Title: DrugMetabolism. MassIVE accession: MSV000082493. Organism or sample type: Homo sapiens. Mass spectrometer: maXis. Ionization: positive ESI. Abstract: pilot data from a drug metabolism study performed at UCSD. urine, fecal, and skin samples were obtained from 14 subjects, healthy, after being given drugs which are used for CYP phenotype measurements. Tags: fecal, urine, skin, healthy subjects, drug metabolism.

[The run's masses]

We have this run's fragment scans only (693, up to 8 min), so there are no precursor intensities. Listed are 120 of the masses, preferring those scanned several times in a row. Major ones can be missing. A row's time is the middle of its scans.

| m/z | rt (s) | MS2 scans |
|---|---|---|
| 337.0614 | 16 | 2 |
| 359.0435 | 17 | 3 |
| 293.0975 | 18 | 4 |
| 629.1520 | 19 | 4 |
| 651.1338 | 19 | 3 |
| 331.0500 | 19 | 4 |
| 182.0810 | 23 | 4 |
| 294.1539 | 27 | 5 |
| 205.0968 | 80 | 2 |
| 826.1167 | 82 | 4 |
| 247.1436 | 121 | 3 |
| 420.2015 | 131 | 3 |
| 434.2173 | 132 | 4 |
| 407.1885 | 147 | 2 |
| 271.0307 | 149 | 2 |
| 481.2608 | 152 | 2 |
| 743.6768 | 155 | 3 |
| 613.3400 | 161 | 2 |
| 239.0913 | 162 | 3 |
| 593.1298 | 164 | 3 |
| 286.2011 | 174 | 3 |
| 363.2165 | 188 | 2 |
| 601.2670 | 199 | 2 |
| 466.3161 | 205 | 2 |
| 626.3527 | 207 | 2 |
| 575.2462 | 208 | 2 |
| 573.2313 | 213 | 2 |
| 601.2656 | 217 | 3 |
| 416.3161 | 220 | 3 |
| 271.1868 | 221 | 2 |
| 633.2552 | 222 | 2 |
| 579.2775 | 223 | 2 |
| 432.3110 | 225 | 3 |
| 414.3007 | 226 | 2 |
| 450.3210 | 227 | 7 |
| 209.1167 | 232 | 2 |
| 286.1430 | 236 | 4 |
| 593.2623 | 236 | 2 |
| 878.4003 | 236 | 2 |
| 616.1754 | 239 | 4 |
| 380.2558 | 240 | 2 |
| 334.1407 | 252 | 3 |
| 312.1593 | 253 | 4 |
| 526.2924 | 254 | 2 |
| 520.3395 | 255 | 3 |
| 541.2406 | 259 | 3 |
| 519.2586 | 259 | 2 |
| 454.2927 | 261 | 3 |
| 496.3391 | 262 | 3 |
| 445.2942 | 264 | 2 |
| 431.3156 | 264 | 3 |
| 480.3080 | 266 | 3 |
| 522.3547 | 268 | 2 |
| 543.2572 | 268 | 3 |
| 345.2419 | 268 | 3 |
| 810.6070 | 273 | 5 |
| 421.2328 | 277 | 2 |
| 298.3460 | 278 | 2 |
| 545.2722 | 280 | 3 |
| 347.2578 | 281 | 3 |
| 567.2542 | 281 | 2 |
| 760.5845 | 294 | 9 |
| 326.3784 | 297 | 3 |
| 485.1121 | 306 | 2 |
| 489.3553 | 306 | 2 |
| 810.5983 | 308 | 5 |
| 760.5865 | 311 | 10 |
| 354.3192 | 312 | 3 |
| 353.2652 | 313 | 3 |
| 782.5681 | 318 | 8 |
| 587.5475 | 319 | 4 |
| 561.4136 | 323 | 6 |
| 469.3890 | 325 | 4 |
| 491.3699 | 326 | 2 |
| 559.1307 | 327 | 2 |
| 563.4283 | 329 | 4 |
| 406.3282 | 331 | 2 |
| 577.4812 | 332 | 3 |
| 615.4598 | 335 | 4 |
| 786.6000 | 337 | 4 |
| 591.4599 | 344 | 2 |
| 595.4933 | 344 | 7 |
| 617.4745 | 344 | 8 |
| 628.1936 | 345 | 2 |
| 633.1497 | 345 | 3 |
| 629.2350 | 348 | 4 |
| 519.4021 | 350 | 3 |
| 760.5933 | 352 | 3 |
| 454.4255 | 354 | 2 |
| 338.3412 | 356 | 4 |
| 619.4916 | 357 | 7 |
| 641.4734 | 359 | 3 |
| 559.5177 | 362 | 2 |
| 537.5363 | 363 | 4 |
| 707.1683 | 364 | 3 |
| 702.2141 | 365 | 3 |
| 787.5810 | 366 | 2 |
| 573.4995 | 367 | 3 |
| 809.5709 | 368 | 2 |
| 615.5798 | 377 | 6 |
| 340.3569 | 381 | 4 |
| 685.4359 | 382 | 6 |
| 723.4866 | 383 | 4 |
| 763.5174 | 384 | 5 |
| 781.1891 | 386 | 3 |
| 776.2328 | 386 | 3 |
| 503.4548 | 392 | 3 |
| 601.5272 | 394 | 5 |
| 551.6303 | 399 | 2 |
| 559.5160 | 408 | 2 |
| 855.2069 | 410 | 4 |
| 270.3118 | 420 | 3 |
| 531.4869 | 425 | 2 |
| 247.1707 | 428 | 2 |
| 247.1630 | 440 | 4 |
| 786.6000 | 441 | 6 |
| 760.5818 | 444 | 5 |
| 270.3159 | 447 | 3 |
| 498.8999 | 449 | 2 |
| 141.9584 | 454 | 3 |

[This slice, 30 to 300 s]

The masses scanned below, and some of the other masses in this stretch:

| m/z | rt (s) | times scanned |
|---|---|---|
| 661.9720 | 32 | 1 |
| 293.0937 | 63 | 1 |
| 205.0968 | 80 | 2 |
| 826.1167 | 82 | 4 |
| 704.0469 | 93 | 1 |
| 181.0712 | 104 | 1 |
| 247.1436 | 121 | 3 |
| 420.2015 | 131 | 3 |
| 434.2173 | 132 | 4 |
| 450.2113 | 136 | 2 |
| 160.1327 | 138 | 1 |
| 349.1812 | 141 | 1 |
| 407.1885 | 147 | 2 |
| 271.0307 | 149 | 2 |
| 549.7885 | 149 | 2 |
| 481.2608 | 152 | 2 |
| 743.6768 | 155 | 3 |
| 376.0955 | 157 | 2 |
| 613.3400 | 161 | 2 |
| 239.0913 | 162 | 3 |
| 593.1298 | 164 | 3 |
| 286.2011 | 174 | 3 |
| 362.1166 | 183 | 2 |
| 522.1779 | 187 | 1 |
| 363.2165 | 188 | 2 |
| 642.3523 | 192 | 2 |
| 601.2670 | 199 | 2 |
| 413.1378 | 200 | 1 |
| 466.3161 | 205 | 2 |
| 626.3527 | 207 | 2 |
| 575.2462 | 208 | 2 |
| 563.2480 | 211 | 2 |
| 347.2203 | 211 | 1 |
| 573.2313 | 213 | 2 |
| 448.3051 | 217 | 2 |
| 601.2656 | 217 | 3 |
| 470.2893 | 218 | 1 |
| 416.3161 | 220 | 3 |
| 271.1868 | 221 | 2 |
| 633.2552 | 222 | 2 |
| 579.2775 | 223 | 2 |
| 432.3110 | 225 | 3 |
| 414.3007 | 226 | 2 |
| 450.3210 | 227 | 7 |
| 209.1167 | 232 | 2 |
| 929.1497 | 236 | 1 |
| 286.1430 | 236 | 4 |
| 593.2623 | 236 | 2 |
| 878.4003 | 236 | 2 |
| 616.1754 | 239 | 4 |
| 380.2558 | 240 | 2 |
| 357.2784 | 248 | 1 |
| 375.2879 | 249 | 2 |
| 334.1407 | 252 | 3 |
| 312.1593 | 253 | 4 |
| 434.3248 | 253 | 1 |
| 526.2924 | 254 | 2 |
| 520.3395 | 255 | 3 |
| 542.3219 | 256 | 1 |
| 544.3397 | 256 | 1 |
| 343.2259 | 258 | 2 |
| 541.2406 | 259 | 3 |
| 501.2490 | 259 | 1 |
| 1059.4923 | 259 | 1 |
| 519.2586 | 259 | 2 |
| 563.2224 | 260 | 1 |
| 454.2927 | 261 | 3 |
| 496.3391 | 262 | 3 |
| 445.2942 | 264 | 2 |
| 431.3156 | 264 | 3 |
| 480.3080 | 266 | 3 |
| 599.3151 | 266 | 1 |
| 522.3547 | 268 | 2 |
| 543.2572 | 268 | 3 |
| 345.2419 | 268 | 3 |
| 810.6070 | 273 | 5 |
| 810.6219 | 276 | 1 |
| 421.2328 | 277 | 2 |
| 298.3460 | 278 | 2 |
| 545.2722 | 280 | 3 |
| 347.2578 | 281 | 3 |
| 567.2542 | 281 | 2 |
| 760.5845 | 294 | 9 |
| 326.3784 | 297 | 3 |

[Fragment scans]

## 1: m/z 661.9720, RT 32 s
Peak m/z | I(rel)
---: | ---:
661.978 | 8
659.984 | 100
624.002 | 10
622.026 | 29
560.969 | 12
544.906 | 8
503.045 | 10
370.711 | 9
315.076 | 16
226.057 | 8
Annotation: Likely inorganic or metal-containing ion. (p = 0.65)

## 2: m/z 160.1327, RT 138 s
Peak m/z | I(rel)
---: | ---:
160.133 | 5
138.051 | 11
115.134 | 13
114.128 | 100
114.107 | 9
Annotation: Ion formula C8H18NO2+; adduct and structure open. (p = 1.00).
Peaks: 114.128 = C7H16N+ | 160.133 = C8H18NO2+ (precursor)

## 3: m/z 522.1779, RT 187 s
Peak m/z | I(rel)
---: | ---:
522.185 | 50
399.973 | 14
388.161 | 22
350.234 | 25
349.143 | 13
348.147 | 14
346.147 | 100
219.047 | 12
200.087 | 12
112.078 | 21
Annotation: Mass differences fit C6H8O6 to 346.147.

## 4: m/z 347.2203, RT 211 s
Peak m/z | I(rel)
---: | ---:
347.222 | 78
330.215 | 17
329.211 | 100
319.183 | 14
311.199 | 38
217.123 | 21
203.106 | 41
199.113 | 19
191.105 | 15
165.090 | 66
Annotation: Ion formula C21H31O4+; adduct and structure open. (p = 0.95).
Peaks: 165.090 = C10H13O2+ | 203.106 = C13H15O2+ | 311.199 = C21H27O2+ | 329.211 = C21H29O3+ | 347.222 = C21H31O4+ (precursor)

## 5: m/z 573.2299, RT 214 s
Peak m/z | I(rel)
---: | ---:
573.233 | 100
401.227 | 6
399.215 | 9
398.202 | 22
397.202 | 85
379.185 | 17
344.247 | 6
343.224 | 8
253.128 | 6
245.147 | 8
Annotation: Ion formula C28H38NaO11+; adduct and structure open. (p = 0.92).
Peaks: 253.128 = C10H21O7+ | 343.224 = C20H32NaO3+ | 397.202 = C24H29O5+ | 401.227 = C22H34NaO5+ | 573.233 = C28H38NaO11+ (precursor)

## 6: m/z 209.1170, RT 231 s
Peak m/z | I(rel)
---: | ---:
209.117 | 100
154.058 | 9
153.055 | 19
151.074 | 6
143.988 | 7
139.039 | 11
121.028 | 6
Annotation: C12H17O3+; most likely C12H16O3 as [M+H]+. No structure assigned. (p = 0.95).
Structure candidates for C12H16O3 [M+H]+, most likely first: 0.25 Isoamyl salicylate, CC(C)CCOC(=O)c1ccccc1O | 0.06 Amyl salicylate, CCCCCOC(=O)c1ccccc1O | 0.06 pentyl 4-hydroxybenzoate, CCCCCOC(=O)c1ccc(O)cc1 | 0.05 butyl 4-methoxybenzoate, CCCCOC(=O)c1ccc(OC)cc1 | 0.03 3-methylbutyl 4-hydroxybenzoate, CC(C)CCOC(=O)c1ccc(O)cc1 | 0.55 something else
Peaks: 121.028 = C7H5O2+ | 139.039 = C7H7O3+ | 153.055 = C8H9O3+ | 209.117 = C12H17O3+ (precursor)

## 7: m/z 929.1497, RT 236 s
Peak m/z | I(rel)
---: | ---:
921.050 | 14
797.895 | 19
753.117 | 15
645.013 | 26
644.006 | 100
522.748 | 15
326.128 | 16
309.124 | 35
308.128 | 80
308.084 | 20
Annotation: Mass differences fit C6H8O6 to 753.117.

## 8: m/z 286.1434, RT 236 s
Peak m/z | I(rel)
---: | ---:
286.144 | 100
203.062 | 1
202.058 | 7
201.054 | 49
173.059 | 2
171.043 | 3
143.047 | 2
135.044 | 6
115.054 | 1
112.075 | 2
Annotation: Neutral formula C17H19NO3 ([M+H]+); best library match Piperine, SMILES O=C(C=CC=Cc1ccc2c(c1)OCO2)N1CCCCC1.
Peaks: 112.075 = C6H10NO+ (*C(=O)N1CCCCC1) | 115.054 = C9H7+ | 135.044 = C8H7O2+ | 171.043 = C11H7O2+ | 173.059 = C11H9O2+ (*C=CC=Cc1ccc2c(c1)OCO2) | 201.054 = C12H9O3+ (*C(=O)C=CC=Cc1ccc2c(c1)OCO2) | 286.144 = C17H20NO3+ (precursor)

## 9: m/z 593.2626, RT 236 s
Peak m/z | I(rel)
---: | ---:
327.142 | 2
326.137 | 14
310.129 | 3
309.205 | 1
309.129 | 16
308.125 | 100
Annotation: Comes out with scan 8, and the two masses fit one molecule, C17H19NO3, as [M+H]+ there and [2M+Na]+ here. That would make the ion C34H38N2NaO6+.
Peaks: 308.125 = C17H19NNaO3+ | 326.137 = C17H21NNaO4+

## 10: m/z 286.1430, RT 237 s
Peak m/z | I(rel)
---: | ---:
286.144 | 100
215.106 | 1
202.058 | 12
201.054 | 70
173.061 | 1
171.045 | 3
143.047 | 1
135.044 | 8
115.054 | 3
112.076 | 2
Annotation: Level 2: Piperine | C17H19NO3 | [M+H]+ | O=C(C=CC=Cc1ccc2c(c1)OCO2)N1CCCCC1.
Peaks: 112.076 = C6H10NO+ (*C(=O)N1CCCCC1) | 115.054 = C9H7+ | 135.044 = C8H7O2+ | 201.054 = C12H9O3+ (*C(=O)C=CC=Cc1ccc2c(c1)OCO2) | 286.144 = C17H20NO3+ (precursor)

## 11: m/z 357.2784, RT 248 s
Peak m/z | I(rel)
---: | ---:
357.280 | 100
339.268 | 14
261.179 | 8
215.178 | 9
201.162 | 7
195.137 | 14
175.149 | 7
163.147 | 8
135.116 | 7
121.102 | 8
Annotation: Ion formula C24H37O2+; adduct and structure open.

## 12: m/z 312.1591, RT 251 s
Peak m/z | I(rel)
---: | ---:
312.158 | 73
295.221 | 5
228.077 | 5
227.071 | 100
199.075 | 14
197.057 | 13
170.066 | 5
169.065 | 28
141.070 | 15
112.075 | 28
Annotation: Ion formula C19H22NO3+; adduct and structure open. A better scan would help confirm this.

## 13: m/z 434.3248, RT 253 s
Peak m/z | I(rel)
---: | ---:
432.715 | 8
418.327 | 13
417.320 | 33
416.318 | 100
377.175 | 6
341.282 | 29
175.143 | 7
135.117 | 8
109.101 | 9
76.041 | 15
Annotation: Ion formula C26H44NO4+; adduct and structure open.

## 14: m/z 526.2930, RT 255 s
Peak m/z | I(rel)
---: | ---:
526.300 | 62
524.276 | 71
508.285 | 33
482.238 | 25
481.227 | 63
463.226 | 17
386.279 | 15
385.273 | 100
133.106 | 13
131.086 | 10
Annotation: Level 3: LPE 22:6 | C27H44NO7P | [M+H]+. The chain is known only by its carbons and double bonds.
Peaks: 131.086 = C10H11+ | 385.273 = C25H37O3+ | 463.226 = C25H36O6P+

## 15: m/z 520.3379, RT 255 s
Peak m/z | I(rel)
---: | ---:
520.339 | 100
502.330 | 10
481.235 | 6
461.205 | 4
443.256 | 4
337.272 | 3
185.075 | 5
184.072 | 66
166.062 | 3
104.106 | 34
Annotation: Fragments are those of a lysophosphatidylcholine. Mass fits LPC 18:2, C26H50NO7P, as [M+H]+. Double-bond position and branching are not determined.
Peaks: 104.106 = C5H14NO+ | 166.062 = C5H13NO3P+ | 184.072 = C5H15NO4P+ | 337.272 = C21H37O3+ | 443.256 = C23H40O6P+ | 502.330 = C26H49NO6P+ | 520.339 = C26H51NO7P+ (precursor)

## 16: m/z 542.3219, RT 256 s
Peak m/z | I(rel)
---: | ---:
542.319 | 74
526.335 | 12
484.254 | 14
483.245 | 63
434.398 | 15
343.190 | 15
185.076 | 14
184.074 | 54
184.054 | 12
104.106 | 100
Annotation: Comes out with scan 15, and the two masses fit one molecule, C26H50NO7P, as [M+H]+ there and [M+Na]+ here. Likely the lipid LPC 18:2 (C26H50NO7P, [M+Na]+). This ion alone may not settle the call. (p = 0.83).
Peaks: 104.106 = C5H14NO+ | 343.190 = C17H30NO4P+• | 483.245 = C23H41NaO7P+ | 542.319 = C26H50NNaO7P+ (precursor)

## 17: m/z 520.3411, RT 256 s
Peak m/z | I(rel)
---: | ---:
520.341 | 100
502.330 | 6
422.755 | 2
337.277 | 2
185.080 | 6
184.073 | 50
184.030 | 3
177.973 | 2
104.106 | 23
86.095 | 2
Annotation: lysophosphatidylcholine; LPC 18:2; C26H50NO7P; [M+H]+. The chain is known only by its carbons and double bonds.
Peaks: 86.095 = C5H12N+ | 104.106 = C5H14NO+ | 184.073 = C5H15NO4P+ | 185.080 = C9H13O4+ | 502.330 = C26H49NO6P+ | 520.341 = C26H51NO7P+ (precursor)

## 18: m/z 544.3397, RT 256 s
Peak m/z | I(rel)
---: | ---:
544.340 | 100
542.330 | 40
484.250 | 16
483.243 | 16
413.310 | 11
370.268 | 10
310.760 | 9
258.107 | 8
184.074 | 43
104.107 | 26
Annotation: lysophosphatidylcholine; LPC 20:4; C28H50NO7P; [M+H]+. Double-bond position and branching are not determined.
Peaks: 104.107 = C5H14NO+ | 184.074 = C5H15NO4P+ | 544.340 = C28H51NO7P+ (precursor)

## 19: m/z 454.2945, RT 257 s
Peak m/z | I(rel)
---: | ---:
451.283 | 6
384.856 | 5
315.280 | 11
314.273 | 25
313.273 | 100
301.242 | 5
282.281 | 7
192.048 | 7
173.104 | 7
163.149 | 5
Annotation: lysophosphatidylethanolamine; LPE 16:0; C21H44NO7P; [M+H]+. The spectrum gives chain length, not branching or attachment site.
Peaks: 313.273 = C19H37O3+

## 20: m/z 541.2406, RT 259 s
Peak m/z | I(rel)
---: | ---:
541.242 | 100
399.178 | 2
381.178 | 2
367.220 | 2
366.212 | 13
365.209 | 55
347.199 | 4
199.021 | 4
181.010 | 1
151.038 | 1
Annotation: C28H38NaO9+; most likely C28H38O9 as [M+Na]+. No structure assigned. (p = 0.97).
Peaks: 199.021 = C6H8NaO6+ | 365.209 = C22H30NaO3+ | 541.242 = C28H38NaO9+ (precursor)

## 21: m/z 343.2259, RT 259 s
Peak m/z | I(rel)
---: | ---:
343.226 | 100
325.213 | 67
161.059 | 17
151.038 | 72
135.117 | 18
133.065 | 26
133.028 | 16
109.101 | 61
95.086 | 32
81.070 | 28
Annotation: Likely C=CCC=CCC=CCCCCCCCc1cccc(O)c1C(=O)O or a close isomer (C22H30O3, [M+H]+). (p = 0.79).
Structure candidates for C22H30O3 [M+H]+, most likely first: 0.44 C=CCC=CCC=CCCCCCCCc1cccc(O)c1C(=O)O | 0.56 something else
Peaks: 81.070 = C6H9+ | 95.086 = C7H11+ | 109.101 = C8H13+ | 133.028 = C8H5O2+ | 133.065 = C9H9O+ | 135.117 = C10H15+ | 151.038 = C8H7O3+ | 161.059 = C10H9O2+ | 343.226 = C22H31O3+ (precursor)

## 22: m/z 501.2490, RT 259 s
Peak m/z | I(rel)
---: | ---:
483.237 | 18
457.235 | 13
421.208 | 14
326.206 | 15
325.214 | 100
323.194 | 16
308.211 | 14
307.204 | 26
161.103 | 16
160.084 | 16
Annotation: Best ion formula, uncertain: C28H37O8+. This ion alone may not settle the call.

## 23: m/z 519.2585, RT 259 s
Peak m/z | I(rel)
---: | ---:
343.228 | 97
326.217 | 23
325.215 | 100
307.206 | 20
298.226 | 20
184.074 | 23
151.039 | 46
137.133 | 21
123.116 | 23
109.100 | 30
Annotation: Comes out with scan 20, and the two masses fit one molecule, C28H38O9, as [M+Na]+ there and [M+H]+ here. The ion is then C28H39O9+.
Peaks: 109.100 = C8H13+ | 123.116 = C9H15+ | 137.133 = C10H17+ | 151.039 = C8H7O3+ | 307.206 = C22H27O+ | 325.215 = C22H29O2+

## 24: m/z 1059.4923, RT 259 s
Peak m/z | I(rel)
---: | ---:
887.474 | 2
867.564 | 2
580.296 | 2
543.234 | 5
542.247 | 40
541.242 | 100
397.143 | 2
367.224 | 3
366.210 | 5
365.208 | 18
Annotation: Comes out with scan 20, and the two masses fit one molecule, C28H38O9, as [M+Na]+ there and [2M+Na]+ here. That would make the ion C56H76NaO18+.

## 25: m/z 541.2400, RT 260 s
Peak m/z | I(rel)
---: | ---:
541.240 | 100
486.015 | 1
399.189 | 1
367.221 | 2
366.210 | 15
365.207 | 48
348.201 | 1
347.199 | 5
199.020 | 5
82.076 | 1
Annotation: Best ion formula, uncertain: C28H38NaO9+. This ion alone may not settle the call. (p = 0.81).
Peaks: 365.207 = C22H30NaO3+ | 541.240 = C28H38NaO9+ (precursor)

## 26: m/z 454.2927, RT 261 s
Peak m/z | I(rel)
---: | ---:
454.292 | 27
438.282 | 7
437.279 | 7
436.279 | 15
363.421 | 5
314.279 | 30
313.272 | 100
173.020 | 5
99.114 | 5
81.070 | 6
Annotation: Fragments are those of a lysophosphatidylethanolamine. Mass fits LPE 16:0, C21H44NO7P, as [M+H]+. The spectrum gives chain length, not branching or attachment site.
Peaks: 81.070 = C6H9+ | 173.020 = C3H10O6P+ | 313.272 = C19H37O3+ | 454.292 = C21H45NO7P+ (precursor)

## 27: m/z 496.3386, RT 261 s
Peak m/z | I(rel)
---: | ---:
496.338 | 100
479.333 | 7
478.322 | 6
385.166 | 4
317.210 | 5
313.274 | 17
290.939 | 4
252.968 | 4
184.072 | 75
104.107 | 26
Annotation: Lipid: LPC 16:0 (C24H50NO7P, [M+H]+). Branching and the place of the chain on the backbone are not determined.
Peaks: 104.107 = C5H14NO+ | 313.274 = C19H37O3+ | 496.338 = C24H51NO7P+ (precursor)

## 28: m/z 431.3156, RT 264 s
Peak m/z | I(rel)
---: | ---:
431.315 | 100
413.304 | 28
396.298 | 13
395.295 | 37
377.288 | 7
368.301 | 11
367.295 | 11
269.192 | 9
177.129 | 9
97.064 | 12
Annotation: Ion formula C27H43O4+; adduct and structure open. (p = 1.00).
Peaks: 97.064 = C6H9O+ | 395.295 = C27H39O2+ | 413.304 = C27H41O3+ | 431.315 = C27H43O4+ (precursor)

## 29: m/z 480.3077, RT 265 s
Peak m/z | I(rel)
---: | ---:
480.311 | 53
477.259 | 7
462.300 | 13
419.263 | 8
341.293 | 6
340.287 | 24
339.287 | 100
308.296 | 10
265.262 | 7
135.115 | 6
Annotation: Lipid: LPE 18:1 (C23H46NO7P, [M+H]+).
Peaks: 308.296 = C20H38NO+ | 339.287 = C21H39O3+ | 480.311 = C23H47NO7P+ (precursor)

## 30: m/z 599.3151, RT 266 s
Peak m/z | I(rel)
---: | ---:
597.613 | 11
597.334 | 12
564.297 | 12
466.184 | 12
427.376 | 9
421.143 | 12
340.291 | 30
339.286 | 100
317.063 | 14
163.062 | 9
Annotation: Best ion formula, uncertain: C27H52O12P+. A better scan would help confirm this.

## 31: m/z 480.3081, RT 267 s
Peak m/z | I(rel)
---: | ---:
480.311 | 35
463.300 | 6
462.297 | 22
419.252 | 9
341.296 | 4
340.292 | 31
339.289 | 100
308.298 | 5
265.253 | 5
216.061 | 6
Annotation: lysophosphatidylethanolamine; LPE 18:1; C23H46NO7P; [M+H]+.
Peaks: 265.253 = C18H33O+ | 339.289 = C21H39O3+ | 462.297 = C23H45NO6P+ | 480.311 = C23H47NO7P+ (precursor)

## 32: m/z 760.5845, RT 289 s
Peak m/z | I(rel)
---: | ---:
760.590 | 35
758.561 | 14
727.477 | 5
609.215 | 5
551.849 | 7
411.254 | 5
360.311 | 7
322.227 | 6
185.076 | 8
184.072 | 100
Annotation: Fragments are those of a phosphatidylcholine. Mass fits PC 34:1, C42H82NO8P, as [M+H]+. Sum composition; the individual chains are not resolved.
Peaks: 184.072 = C5H15NO4P+ | 360.311 = C20H42NO4+ | 411.254 = C26H35O4+ | 760.590 = C42H83NO8P+ (precursor)

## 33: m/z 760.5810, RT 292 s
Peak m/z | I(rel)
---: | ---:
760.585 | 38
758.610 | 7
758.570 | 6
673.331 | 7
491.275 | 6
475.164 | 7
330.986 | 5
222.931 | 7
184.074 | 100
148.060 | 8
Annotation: PC 34:1, C42H82NO8P, [M+H]+; phosphatidylcholine by its class-specific fragments.
Peaks: 148.060 = C5H10NO4+ | 184.074 = C5H15NO4P+ | 491.275 = C24H44O8P+ | 760.585 = C42H83NO8P+ (precursor)

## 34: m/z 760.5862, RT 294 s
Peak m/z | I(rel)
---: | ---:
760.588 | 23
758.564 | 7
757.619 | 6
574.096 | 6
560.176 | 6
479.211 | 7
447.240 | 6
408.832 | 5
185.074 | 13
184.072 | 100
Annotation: Lipid: PC 34:1 (C42H82NO8P, [M+H]+).

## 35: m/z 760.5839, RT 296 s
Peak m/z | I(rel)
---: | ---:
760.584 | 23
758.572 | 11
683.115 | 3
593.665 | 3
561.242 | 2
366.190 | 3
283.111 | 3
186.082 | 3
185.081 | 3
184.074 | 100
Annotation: phosphatidylcholine; PC 34:1; C42H82NO8P; [M+H]+. Only the total of carbons and double bonds is known.
Peaks: 184.074 = C5H15NO4P+ | 760.584 = C42H83NO8P+ (precursor)

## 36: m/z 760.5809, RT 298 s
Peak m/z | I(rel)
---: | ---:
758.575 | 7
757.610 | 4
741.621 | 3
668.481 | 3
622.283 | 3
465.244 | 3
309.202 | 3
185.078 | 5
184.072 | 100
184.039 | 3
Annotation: Lipid: PC 34:1 (C42H82NO8P, [M+H]+). Sum composition; the individual chains are not resolved.

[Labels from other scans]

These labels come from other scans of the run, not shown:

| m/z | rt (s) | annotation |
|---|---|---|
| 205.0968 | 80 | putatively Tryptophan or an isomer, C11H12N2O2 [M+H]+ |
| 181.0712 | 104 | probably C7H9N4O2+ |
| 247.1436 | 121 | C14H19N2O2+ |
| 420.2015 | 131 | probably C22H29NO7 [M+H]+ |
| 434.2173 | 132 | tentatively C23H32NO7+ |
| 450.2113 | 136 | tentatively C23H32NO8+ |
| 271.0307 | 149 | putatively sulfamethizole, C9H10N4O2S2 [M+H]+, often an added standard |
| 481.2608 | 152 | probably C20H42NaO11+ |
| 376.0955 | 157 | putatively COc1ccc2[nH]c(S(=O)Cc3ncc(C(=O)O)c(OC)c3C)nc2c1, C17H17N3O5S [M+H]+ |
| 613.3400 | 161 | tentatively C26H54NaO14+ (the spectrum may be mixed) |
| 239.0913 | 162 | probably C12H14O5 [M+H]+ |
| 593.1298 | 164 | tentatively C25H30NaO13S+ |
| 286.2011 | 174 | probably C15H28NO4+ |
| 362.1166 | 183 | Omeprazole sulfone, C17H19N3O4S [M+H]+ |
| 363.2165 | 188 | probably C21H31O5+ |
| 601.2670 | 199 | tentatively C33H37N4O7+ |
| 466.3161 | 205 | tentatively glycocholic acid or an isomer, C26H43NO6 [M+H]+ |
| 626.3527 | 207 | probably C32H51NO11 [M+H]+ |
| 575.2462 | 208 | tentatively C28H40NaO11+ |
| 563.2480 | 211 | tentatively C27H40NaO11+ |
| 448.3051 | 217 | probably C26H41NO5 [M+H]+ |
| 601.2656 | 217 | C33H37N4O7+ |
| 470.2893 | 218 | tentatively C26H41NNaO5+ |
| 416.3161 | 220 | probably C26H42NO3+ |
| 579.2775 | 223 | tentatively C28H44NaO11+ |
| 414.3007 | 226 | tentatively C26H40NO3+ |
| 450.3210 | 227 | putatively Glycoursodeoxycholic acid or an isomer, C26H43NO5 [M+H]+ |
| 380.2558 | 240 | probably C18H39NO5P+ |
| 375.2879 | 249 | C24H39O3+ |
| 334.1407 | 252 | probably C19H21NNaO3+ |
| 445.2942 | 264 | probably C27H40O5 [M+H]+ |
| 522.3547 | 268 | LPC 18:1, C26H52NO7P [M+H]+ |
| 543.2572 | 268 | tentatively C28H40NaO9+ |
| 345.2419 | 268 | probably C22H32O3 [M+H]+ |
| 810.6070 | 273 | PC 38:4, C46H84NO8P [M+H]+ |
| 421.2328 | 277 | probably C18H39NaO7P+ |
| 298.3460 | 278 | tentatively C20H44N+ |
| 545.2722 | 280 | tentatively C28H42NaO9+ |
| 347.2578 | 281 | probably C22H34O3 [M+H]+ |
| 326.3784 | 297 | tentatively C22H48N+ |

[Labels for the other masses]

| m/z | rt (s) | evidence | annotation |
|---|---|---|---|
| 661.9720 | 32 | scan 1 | probably an inorganic or metal-containing ion |
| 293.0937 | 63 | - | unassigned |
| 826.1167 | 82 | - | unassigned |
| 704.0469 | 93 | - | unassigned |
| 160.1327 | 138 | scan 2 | C8H18NO2+ |
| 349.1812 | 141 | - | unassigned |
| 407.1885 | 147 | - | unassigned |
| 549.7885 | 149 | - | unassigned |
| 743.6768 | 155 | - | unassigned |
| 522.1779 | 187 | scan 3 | unassigned |
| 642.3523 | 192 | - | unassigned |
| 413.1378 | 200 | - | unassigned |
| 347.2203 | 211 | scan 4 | C21H31O4+ |
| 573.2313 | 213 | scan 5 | C28H38NaO11+ |
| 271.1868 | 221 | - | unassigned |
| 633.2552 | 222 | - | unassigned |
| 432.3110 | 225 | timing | probably [M+H-H2O]+ of the molecule that gives 450.3210 (putatively Glycoursodeoxycholic acid or an isomer) |
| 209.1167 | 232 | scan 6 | probably C12H16O3 [M+H]+ |
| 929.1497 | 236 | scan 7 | unassigned |
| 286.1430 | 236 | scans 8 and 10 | putatively Piperine, C17H19NO3 [M+H]+ |
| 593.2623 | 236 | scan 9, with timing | probably [2M+Na]+ of the molecule that gives 286.1430 (putatively Piperine) |
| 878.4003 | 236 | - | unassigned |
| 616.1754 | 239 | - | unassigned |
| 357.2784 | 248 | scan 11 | probably C24H37O2+ |
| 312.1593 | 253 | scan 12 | probably C19H22NO3+ |
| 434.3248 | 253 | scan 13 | probably C26H44NO4+ |
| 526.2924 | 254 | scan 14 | LPE 22:6, C27H44NO7P [M+H]+ |
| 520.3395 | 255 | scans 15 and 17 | LPC 18:2, C26H50NO7P [M+H]+ |
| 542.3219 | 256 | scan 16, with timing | probably [M+Na]+ of the molecule that gives 520.3395 (LPC 18:2) |
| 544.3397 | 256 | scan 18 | LPC 20:4, C28H50NO7P [M+H]+ |
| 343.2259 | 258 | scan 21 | likely C=CCC=CCC=CCCCCCCCc1cccc(O)c1C(=O)O or an isomer, C22H30O3 [M+H]+ |
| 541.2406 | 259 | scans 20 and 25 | probably C28H38O9 [M+Na]+ |
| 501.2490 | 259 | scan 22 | tentatively C28H37O8+ |
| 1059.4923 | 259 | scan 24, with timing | probably [2M+Na]+ of the molecule that gives 541.2406 (C28H38O9) |
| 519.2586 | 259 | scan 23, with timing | probably [M+H]+ of the molecule that gives 541.2406 (C28H38O9) |
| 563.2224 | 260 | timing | probably [M+2Na-H]+ of the molecule that gives 541.2406 (C28H38O9) |
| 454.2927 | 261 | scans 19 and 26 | LPE 16:0, C21H44NO7P [M+H]+ |
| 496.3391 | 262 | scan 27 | LPC 16:0, C24H50NO7P [M+H]+ |
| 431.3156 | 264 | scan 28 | C27H43O4+ |
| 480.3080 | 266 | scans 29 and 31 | LPE 18:1, C23H46NO7P [M+H]+ |
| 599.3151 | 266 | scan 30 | tentatively C27H52O12P+ |
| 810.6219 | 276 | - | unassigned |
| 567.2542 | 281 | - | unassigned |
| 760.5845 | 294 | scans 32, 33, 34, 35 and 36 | PC 34:1, C42H82NO8P [M+H]+ |

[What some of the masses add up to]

- At 227 s, 2 masses probably come from one molecule, putatively Glycoursodeoxycholic acid or an isomer (C26H43NO5): 450.3210 [M+H]+ and 432.3110 [M+H-H2O]+.
- At 236 s, 2 masses probably come from one molecule, putatively Piperine (C17H19NO3): 286.1430 [M+H]+ and 593.2623 [2M+Na]+.
- At 255 s, 2 masses probably come from one molecule, LPC 18:2 (C26H50NO7P): 520.3395 [M+H]+ and 542.3219 [M+Na]+.
- At 259 s, 4 masses probably come from one molecule, C28H38O9: 541.2406 [M+Na]+, 519.2586 [M+H]+, 563.2224 [M+2Na-H]+ and 1059.4923 [2M+Na]+.